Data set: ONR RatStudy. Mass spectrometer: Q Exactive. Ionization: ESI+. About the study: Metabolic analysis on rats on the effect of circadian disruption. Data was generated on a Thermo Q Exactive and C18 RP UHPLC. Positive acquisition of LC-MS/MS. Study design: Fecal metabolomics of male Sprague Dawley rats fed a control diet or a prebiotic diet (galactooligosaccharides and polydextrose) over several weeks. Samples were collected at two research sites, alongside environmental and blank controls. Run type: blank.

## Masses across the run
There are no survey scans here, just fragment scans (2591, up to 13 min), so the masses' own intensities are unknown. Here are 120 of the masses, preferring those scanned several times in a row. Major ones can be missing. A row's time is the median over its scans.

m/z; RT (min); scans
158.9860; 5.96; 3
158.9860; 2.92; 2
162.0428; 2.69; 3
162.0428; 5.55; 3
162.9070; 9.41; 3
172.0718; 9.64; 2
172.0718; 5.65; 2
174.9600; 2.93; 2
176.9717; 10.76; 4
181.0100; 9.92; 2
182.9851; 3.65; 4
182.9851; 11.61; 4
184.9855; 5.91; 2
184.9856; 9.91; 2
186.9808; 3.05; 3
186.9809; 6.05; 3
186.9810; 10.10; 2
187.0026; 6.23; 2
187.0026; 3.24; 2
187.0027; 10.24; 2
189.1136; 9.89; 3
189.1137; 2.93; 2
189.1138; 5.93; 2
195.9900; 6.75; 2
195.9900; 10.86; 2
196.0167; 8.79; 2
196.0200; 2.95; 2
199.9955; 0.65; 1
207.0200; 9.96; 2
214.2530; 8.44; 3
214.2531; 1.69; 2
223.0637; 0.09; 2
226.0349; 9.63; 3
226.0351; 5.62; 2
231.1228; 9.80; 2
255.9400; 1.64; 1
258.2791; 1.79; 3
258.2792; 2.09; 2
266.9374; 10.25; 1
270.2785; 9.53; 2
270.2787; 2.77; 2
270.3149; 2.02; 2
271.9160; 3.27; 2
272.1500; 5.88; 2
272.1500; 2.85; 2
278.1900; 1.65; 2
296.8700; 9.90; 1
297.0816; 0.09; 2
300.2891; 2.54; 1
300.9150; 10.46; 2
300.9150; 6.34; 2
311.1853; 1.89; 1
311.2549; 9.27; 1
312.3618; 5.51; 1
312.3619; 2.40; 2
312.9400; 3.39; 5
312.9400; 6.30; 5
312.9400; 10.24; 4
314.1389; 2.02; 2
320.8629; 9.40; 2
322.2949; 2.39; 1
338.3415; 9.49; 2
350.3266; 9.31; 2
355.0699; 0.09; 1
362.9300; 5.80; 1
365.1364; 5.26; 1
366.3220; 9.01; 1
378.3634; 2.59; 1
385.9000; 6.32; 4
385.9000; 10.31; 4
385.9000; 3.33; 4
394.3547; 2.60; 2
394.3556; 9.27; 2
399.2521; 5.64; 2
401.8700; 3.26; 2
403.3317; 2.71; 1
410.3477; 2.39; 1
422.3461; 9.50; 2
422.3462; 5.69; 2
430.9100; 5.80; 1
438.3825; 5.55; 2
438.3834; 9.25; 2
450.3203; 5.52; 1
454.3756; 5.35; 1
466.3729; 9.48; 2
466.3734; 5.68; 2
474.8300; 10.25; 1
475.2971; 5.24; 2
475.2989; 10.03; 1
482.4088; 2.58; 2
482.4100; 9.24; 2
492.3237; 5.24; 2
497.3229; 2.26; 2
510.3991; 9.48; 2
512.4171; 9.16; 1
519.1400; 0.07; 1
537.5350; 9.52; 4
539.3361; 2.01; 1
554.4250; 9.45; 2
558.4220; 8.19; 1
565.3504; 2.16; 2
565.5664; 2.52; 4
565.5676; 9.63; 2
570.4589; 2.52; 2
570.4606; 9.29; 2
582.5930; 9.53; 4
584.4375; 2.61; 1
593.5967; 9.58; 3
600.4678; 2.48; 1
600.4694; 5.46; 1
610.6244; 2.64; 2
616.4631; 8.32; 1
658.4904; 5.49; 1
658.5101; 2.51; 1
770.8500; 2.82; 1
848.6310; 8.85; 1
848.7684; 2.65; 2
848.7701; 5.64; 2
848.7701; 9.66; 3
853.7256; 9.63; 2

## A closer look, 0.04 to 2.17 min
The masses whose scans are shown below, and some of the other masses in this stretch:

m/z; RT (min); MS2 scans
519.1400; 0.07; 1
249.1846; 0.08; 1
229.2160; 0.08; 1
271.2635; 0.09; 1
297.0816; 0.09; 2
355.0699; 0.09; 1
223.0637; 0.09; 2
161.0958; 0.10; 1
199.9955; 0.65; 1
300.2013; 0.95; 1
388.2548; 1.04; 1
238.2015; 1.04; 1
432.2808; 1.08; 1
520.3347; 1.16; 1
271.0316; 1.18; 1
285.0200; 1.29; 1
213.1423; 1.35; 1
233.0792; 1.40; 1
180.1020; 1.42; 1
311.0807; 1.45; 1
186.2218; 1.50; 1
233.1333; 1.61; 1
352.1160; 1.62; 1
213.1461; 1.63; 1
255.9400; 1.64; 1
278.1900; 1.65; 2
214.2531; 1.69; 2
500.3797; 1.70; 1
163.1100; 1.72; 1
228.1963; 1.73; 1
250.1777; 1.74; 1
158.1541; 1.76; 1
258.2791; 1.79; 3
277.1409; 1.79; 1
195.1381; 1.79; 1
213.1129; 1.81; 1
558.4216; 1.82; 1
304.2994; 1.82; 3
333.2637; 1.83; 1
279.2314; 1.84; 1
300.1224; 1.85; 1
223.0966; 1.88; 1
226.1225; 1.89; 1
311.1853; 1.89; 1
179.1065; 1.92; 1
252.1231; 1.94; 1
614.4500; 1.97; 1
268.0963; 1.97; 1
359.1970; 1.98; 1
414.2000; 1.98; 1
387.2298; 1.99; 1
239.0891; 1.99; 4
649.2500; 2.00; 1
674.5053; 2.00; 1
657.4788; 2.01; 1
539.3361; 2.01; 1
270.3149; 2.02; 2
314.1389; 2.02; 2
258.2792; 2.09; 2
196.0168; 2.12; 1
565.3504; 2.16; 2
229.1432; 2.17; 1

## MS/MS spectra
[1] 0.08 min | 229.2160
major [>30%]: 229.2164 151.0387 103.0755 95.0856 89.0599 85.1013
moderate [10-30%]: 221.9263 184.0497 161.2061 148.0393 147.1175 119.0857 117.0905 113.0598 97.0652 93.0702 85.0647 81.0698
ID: C14H29O2+; most likely C14H28O2 as [M+H]+. No structure assigned. Confidence 0.93. Class: Fatty Acyls.
Annotated peaks:
  m/z 81.0698 C6H9+
  m/z 85.0647 C5H9O+
  m/z 85.1013 C6H13+
  m/z 93.0702 C7H9+
  m/z 95.0856 C7H11+
  m/z 97.0652 C6H9O+
  m/z 103.0755 C5H11O2+
  m/z 117.0905 C6H13O2+
  m/z 229.2164 precursor

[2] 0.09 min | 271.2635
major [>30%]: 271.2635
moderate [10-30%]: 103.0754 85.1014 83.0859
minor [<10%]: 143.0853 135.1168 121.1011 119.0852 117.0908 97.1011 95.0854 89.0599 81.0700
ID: C17H35O2+; most likely C17H34O2 as [M+H]+. No structure assigned. Confidence 0.94. Class: Fatty Acyls.
Annotated peaks:
  m/z 81.0700 C6H9+
  m/z 83.0859 C6H11+
  m/z 85.1014 C6H13+
  m/z 95.0854 C7H11+
  m/z 97.1011 C7H13+
  m/z 103.0754 C5H11O2+
  m/z 117.0908 C6H13O2+
  m/z 121.1011 C9H13+
  m/z 135.1168 C10H15+
  m/z 271.2635 precursor

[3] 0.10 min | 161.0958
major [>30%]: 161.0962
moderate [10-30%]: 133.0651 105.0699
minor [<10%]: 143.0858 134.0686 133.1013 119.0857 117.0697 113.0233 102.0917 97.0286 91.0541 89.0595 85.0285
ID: The ion is C11H13O+. Confidence 1.00.
Annotated peaks:
  m/z 91.0541 C7H7+ loss of C4H6O
  m/z 105.0699 C8H9+ loss of C3H4O
  m/z 117.0697 C9H9+ loss of C2H4O
  m/z 119.0857 C9H11+ loss of C2H2O
  m/z 133.0651 C9H9O+ loss of C2H4
  m/z 133.1013 C10H13+ loss of CO
  m/z 143.0858 C11H11+ loss of H2O
  m/z 161.0962 precursor

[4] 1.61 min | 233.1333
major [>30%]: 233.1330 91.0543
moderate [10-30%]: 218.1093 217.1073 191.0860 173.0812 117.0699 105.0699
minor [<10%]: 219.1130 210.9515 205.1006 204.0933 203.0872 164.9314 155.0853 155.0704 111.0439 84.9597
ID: The ion is C18H17+. Confidence 1.00.
Structure candidates, most likely first:
  C=CC=C1c2ccccc2CCc2ccccc21 as [M+H]+, p=11%
  OCCC=C1c2ccccc2CCc2ccccc21 as [M+H-H2O]+, p=3%
  other, p=86%
Annotated peaks:
  m/z 91.0543 C7H7+
  m/z 105.0699 C8H9+
  m/z 117.0699 C9H9+
  m/z 155.0853 C12H11+ loss of C6H6
  m/z 191.0860 C15H11+ loss of C3H6
  m/z 205.1006 C16H13+ loss of C2H4
  m/z 233.1330 precursor

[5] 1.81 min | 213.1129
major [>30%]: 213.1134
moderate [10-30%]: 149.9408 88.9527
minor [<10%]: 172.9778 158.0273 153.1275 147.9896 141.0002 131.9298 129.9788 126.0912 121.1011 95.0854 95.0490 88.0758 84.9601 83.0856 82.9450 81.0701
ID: Losses from the precursor: C5H8O4 to 81.0701. Formula: undetermined. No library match.

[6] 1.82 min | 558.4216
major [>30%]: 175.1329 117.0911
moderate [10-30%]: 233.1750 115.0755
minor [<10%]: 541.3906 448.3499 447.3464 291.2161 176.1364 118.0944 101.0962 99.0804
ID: Tentatively PPG (9), CC(O)COC(C)COC(C)COC(C)COC(C)COC(C)COC(C)COC(C)COC(C)CO or a related isomer (C27H56O10, [M+NH4]+). Confidence 0.66. Class: Organooxygen compounds.
Structure candidates for C27H56O10 [M+NH4]+, most likely first:
  PPG (9), CC(O)COC(C)COC(C)COC(C)COC(C)COC(C)COC(C)COC(C)COC(C)CO, p=33%
  other, p=67%
Annotated peaks:
  m/z 101.0962 C6H13O+
  m/z 115.0755 C6H11O2+
  m/z 117.0911 C6H13O2+
  m/z 175.1329 C9H19O3+
  m/z 233.1750 C12H25O4+
  m/z 291.2161 C15H31O5+

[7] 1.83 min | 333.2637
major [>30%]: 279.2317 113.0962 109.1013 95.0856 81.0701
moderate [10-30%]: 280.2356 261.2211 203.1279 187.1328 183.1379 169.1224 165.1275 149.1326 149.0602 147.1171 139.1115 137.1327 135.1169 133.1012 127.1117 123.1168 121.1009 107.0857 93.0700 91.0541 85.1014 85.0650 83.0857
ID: C18H37O5+; most likely C18H36O5 as [M+H]+. No structure assigned. Confidence 0.99. Class: Fatty Acyls.
Structure candidates for C18H36O5 [M+H]+, most likely first:
  9,11,12-trihydroxyoctadecanoic acid, CCCCCCC(O)C(O)CC(O)CCCCCCCC(=O)O, p=9%
  10,11,12-trihydroxyoctadecanoic acid, CCCCCCC(O)C(O)C(O)CCCCCCCCC(=O)O, p=6%
  9,10,12-trihydroxyoctadecanoic acid, CCCCCCC(O)CC(O)C(O)CCCCCCCC(=O)O, p=5%
  other, p=80%
Annotated peaks:
  m/z 81.0701 C6H9+
  m/z 83.0857 C6H11+
  m/z 85.0650 C5H9O+
  m/z 85.1014 C6H13+
  m/z 91.0541 C7H7+
  m/z 93.0700 C7H9+
  m/z 95.0856 C7H11+
  m/z 107.0857 C8H11+
  m/z 109.1013 C8H13+
  m/z 113.0962 C7H13O+
  m/z 121.1009 C9H13+
  m/z 123.1168 C9H15+
  m/z 127.1117 C8H15O+
  m/z 133.1012 C10H13+
  m/z 135.1169 C10H15+
  m/z 137.1327 C10H17+
  m/z 139.1115 C9H15O+
  m/z 147.1171 C11H15+
  m/z 149.1326 C11H17+
  m/z 165.1275 C11H17O+
  m/z 169.1224 C10H17O2+
  m/z 183.1379 C11H19O2+
  m/z 187.1328 C10H19O3+
  m/z 203.1279 C10H19O4+
  m/z 261.2211 C18H29O+
  m/z 279.2317 C18H31O2+ loss of 3 H2O

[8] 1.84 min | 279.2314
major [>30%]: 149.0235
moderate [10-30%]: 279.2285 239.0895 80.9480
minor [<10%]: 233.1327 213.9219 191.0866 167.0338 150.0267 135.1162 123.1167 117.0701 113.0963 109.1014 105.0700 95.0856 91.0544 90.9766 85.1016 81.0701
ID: The ion is C18H31O2+. Some main peaks are unassigned, so the spectrum may be mixed.

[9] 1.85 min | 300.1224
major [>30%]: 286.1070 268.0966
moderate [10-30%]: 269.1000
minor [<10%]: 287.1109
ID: C17H18NO4+; most likely C17H17NO4 as [M+H]+. No structure assigned. Confidence 0.97.
Structure candidates for C17H17NO4 [M+H]+, most likely first:
  COC(=O)c1cc2cc3c4c(c2oc1=O)CCCN4CCC3 (in silico), p=20%
  other, p=80%
Annotated peaks:
  m/z 268.0966 C16H14NO3+ loss of CH4O
  m/z 286.1070 C16H16NO4+ loss of CH2

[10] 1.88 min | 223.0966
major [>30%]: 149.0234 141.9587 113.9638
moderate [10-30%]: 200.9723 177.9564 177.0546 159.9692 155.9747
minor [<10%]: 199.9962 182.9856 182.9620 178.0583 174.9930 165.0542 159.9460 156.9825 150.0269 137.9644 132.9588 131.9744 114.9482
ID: Diethyl phthalate, CCOC(=O)c1ccccc1C(=O)OCC; C12H14O4, [M+H]+. No standard was run. Some main peaks are unassigned, so the spectrum may be mixed.

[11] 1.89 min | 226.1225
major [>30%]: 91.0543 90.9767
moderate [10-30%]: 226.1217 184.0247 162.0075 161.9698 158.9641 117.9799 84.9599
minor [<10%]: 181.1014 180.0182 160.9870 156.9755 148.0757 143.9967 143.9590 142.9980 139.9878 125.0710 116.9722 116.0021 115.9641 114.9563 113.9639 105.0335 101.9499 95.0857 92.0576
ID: Best ion formula, uncertain: C15H16NO+. Some main peaks are unassigned, so the spectrum may be mixed.

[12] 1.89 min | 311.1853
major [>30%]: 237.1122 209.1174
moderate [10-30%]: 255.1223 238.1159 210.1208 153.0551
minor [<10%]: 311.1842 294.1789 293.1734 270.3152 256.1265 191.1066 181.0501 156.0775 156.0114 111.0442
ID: Best ion formula, uncertain: C17H27O5+. Confidence 0.83.
Annotated peaks:
  m/z 153.0551 C8H9O3+
  m/z 209.1174 C12H17O3+
  m/z 237.1122 C13H17O4+ loss of C4H10O
  m/z 255.1223 C13H19O5+ loss of C4H8
  m/z 293.1734 C17H25O4+ loss of H2O
  m/z 311.1842 precursor

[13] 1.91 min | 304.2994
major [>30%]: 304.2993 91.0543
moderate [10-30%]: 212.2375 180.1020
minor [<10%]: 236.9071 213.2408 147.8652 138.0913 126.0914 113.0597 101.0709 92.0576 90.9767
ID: Tentatively Benzododecinium, CCCCCCCCCCCC[N+](C)(C)Cc1ccccc1 or a related isomer (C21H38N, [M]+). Confidence 0.58.
Annotated peaks:
  m/z 91.0543 C7H7+
  m/z 212.2375 C14H30N+ loss of C7H8
  m/z 304.2993 precursor

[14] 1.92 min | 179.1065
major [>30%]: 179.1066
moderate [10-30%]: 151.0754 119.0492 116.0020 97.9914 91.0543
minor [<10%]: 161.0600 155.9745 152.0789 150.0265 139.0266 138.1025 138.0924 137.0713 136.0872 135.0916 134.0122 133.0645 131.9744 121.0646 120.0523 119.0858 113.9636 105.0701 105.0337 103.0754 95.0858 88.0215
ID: C11H15O2+; most likely C11H14O2 as [M+H]+. No structure assigned. Confidence 0.94.
Annotated peaks:
  m/z 91.0543 C7H7+ loss of C4H8O2
  m/z 103.0754 C5H11O2+ loss of C6H4
  m/z 105.0337 C7H5O+ loss of C4H10O
  m/z 105.0701 C8H9+ loss of C3H6O2
  m/z 119.0492 C8H7O+ loss of C3H8O
  m/z 121.0646 C8H9O+ loss of C3H6O
  m/z 133.0645 C9H9O+ loss of C2H6O
  m/z 151.0754 C9H11O2+ loss of C2H4
  m/z 179.1066 precursor

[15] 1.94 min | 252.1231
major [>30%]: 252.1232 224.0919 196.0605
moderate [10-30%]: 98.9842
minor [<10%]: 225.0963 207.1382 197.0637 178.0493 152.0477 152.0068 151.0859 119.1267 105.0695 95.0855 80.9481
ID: Likely CCOC(=O)c1cc(C(=O)OCC)c(C)nc1C (C13H17NO4, [M+H]+). Confidence 0.71. Class: Pyridines and derivatives.
Structure candidates for C13H17NO4 [M+H]+, most likely first:
  CCOC(=O)c1cc(C(=O)OCC)c(C)nc1C, p=71%
  diethyl 2-ethylpyridine-3,5-dicarboxylate, CCOC(=O)c1cnc(CC)c(C(=O)OCC)c1, p=8%
  other, p=21%
Annotated peaks:
  m/z 95.0855 C7H11+
  m/z 196.0605 C9H10NO4+ loss of C4H8
  m/z 224.0919 C11H14NO4+ loss of C2H4
  m/z 252.1232 precursor

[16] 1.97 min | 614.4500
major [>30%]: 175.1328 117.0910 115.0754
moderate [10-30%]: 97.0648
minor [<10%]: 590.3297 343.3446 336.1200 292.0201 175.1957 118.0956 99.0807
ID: C30H64NO11+; most likely C30H60O11 as [M+NH4]+. No structure assigned. Confidence 0.93.
Structure candidates for C30H60O11 [M+NH4]+, most likely first:
  CC(O)COC(C)COC(C)COC(C)COC(C)COC(C)COC(C)COC(C)COC(C)COCC1CO1 (in silico), p=14%
  CC(CO)OCC(C)OCC(C)OCC(C)OCC(C)OCC(C)OCC(C)OCC(C)OCC(C)OCC1CO1 (in silico), p=3%
  other, p=83%
Annotated peaks:
  m/z 97.0648 C6H9O+
  m/z 99.0807 C6H11O+
  m/z 115.0754 C6H11O2+
  m/z 117.0910 C6H13O2+
  m/z 175.1328 C9H19O3+

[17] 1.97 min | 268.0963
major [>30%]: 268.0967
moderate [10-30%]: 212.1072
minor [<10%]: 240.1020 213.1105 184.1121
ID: The ion is C16H14NO3+. Confidence 0.99. Class: Coumarins and derivatives. Possibly formed in the source.
Annotated peaks:
  m/z 184.1121 C13H14N+ loss of C3O3
  m/z 212.1072 C14H14NO+ loss of C2O2
  m/z 240.1020 C15H14NO2+ loss of CO
  m/z 268.0967 precursor

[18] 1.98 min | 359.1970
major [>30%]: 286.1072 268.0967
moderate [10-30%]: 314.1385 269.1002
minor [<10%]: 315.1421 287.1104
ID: Best ion formula, uncertain: C20H27N2O4+. Some main peaks are unassigned, so the spectrum may be mixed.

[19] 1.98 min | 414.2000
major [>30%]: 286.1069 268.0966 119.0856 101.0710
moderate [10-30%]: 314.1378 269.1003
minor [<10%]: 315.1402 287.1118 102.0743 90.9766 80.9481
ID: Formula: undetermined. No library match.

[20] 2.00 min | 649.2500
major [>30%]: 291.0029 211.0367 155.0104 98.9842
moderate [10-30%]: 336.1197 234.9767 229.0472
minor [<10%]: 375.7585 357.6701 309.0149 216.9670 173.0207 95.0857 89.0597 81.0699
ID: Likely Coumarin 314, CCOC(=O)c1cc2cc3c4c(c2oc1=O)CCCN4CCC3 (C18H19NO4, [2M+Na]+). Another ion of the same compound would help confirm this. Confidence 0.70.
Annotated peaks:
  m/z 95.0857 C7H11+
  m/z 173.0207 C8H6NaO3+
  m/z 211.0367 C11H8NaO3+
  m/z 229.0472 C11H10NaO4+
  m/z 336.1197 C18H19NNaO4+

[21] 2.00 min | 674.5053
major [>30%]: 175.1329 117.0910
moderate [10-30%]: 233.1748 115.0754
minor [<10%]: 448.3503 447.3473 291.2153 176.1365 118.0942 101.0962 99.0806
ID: [M+NH4]+ of C33H68O12; probably PPG (11), CC(O)COC(C)COC(C)COC(C)COC(C)COC(C)COC(C)COC(C)COC(C)COC(C)COC(C)CO or a near isomer. Confidence 0.80.
Structure candidates for C33H68O12 [M+NH4]+, most likely first:
  PPG (11), CC(O)COC(C)COC(C)COC(C)COC(C)COC(C)COC(C)COC(C)COC(C)COC(C)COC(C)CO, p=35%
  other, p=65%
Annotated peaks:
  m/z 99.0806 C6H11O+
  m/z 101.0962 C6H13O+
  m/z 115.0754 C6H11O2+
  m/z 117.0910 C6H13O2+
  m/z 175.1329 C9H19O3+
  m/z 233.1748 C12H25O4+

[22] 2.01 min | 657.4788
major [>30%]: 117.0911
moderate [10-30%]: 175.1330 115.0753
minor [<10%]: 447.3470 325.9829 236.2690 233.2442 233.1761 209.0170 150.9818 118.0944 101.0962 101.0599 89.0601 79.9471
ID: Elutes with scan 21, and the two masses fit one molecule, C33H68O12, as [M+NH4]+ there and [M+H]+ here. Likely PPG (11), CC(O)COC(C)COC(C)COC(C)COC(C)COC(C)COC(C)COC(C)COC(C)COC(C)COC(C)CO (C33H68O12, [M+H]+). Confidence 0.82. Class: Organooxygen compounds.
Structure candidates for C33H68O12 [M+H]+, most likely first:
  PPG (11), CC(O)COC(C)COC(C)COC(C)COC(C)COC(C)COC(C)COC(C)COC(C)COC(C)COC(C)CO, p=82%
  other, p=18%
Annotated peaks:
  m/z 89.0601 C4H9O2+ (piece *COC(C)CO)
  m/z 101.0599 C5H9O2+
  m/z 115.0753 C6H11O2+
  m/z 117.0911 C6H13O2+
  m/z 175.1330 C9H19O3+
  m/z 233.1761 C12H25O4+

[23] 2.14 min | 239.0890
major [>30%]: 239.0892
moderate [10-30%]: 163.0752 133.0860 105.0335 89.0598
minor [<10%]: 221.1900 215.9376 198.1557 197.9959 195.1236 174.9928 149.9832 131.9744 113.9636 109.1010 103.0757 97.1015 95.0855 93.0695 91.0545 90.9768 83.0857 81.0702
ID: C10H16NaO5+; most likely C10H16O5 as [M+Na]+. No structure assigned. Another ion of the same compound would help confirm this. Confidence 0.72.
Annotated peaks:
  m/z 81.0702 C6H9+
  m/z 83.0857 C6H11+
  m/z 89.0598 C4H9O2+
  m/z 91.0545 C7H7+
  m/z 93.0695 C7H9+
  m/z 95.0855 C7H11+
  m/z 97.1015 C7H13+
  m/z 103.0757 C5H11O2+
  m/z 105.0335 C7H5O+
  m/z 109.1010 C8H13+
  m/z 133.0860 C6H13O3+
  m/z 163.0752 C10H11O2+
  m/z 239.0892 precursor

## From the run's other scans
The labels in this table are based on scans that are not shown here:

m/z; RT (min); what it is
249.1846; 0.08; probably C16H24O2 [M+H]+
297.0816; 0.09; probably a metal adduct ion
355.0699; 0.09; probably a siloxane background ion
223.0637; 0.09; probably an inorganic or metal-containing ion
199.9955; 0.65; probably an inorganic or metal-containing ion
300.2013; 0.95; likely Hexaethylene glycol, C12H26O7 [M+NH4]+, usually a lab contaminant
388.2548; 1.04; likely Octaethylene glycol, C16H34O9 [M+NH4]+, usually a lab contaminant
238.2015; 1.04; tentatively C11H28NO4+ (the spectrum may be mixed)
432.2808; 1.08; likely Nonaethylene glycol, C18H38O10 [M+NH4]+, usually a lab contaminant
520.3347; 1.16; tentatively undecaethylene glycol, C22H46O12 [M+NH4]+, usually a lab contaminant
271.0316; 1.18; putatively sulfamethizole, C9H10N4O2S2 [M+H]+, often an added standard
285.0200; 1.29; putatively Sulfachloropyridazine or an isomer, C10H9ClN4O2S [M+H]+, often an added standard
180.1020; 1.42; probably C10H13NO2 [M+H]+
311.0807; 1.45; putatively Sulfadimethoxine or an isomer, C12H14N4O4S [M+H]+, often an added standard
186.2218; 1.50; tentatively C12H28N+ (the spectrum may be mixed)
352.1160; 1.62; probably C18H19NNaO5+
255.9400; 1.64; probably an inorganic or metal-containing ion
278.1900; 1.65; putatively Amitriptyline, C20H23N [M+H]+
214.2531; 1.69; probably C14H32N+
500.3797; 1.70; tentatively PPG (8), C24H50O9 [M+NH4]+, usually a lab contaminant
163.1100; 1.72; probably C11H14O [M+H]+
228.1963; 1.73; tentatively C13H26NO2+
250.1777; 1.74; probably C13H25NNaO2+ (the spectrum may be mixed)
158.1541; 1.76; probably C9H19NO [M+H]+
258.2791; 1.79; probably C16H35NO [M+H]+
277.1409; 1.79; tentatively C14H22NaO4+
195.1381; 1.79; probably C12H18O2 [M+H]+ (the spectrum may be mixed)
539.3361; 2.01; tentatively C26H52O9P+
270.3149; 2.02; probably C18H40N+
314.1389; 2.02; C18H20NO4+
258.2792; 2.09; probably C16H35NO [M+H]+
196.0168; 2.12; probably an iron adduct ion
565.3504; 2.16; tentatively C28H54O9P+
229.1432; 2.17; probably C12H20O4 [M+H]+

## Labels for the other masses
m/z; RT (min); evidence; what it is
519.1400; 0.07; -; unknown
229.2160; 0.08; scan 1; probably C14H28O2 [M+H]+
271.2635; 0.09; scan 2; probably C17H34O2 [M+H]+
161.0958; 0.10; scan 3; C11H13O+
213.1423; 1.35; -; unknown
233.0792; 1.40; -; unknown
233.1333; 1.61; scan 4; C18H17+
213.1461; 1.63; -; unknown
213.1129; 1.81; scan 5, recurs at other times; unknown (perhaps background, or a peak's tail)
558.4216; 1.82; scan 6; tentatively PPG (9) or an isomer, C27H56O10 [M+NH4]+, usually a lab contaminant
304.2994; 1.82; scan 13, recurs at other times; tentatively Benzododecinium or an isomer, C21H38N [M]+, usually a lab contaminant (perhaps background, or a peak's tail)
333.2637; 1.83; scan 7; probably C18H36O5 [M+H]+
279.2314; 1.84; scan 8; probably C18H31O2+ (the spectrum may be mixed)
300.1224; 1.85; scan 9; probably C17H17NO4 [M+H]+
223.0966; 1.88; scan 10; likely Diethyl phthalate, C12H14O4 [M+H]+ (the spectrum may be mixed), usually a lab contaminant
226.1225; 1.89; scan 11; tentatively C15H16NO+ (the spectrum may be mixed)
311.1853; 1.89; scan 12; tentatively C17H27O5+
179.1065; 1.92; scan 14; probably C11H14O2 [M+H]+
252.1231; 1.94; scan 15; likely CCOC(=O)c1cc(C(=O)OCC)c(C)nc1C, C13H17NO4 [M+H]+
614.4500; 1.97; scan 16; probably C30H60O11 [M+NH4]+
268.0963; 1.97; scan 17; C16H14NO3+
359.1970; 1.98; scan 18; tentatively C20H27N2O4+ (the spectrum may be mixed)
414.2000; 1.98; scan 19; unknown
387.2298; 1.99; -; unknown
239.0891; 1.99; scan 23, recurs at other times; probably C10H16O5 [M+Na]+ (perhaps background, or a peak's tail)
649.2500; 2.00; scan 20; likely Coumarin 314, C18H19NO4 [2M+Na]+, usually a lab contaminant
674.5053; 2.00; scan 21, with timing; probably [M+NH4]+ of the molecule that gives 657.4788 (likely PPG (11)), usually a lab contaminant
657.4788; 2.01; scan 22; likely PPG (11), C33H68O12 [M+H]+, usually a lab contaminant

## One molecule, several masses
- At 2.01 min, 2 masses probably come from one molecule, likely PPG (11) (C33H68O12), usually a lab contaminant: 657.4788 [M+H]+ and 674.5053 [M+NH4]+.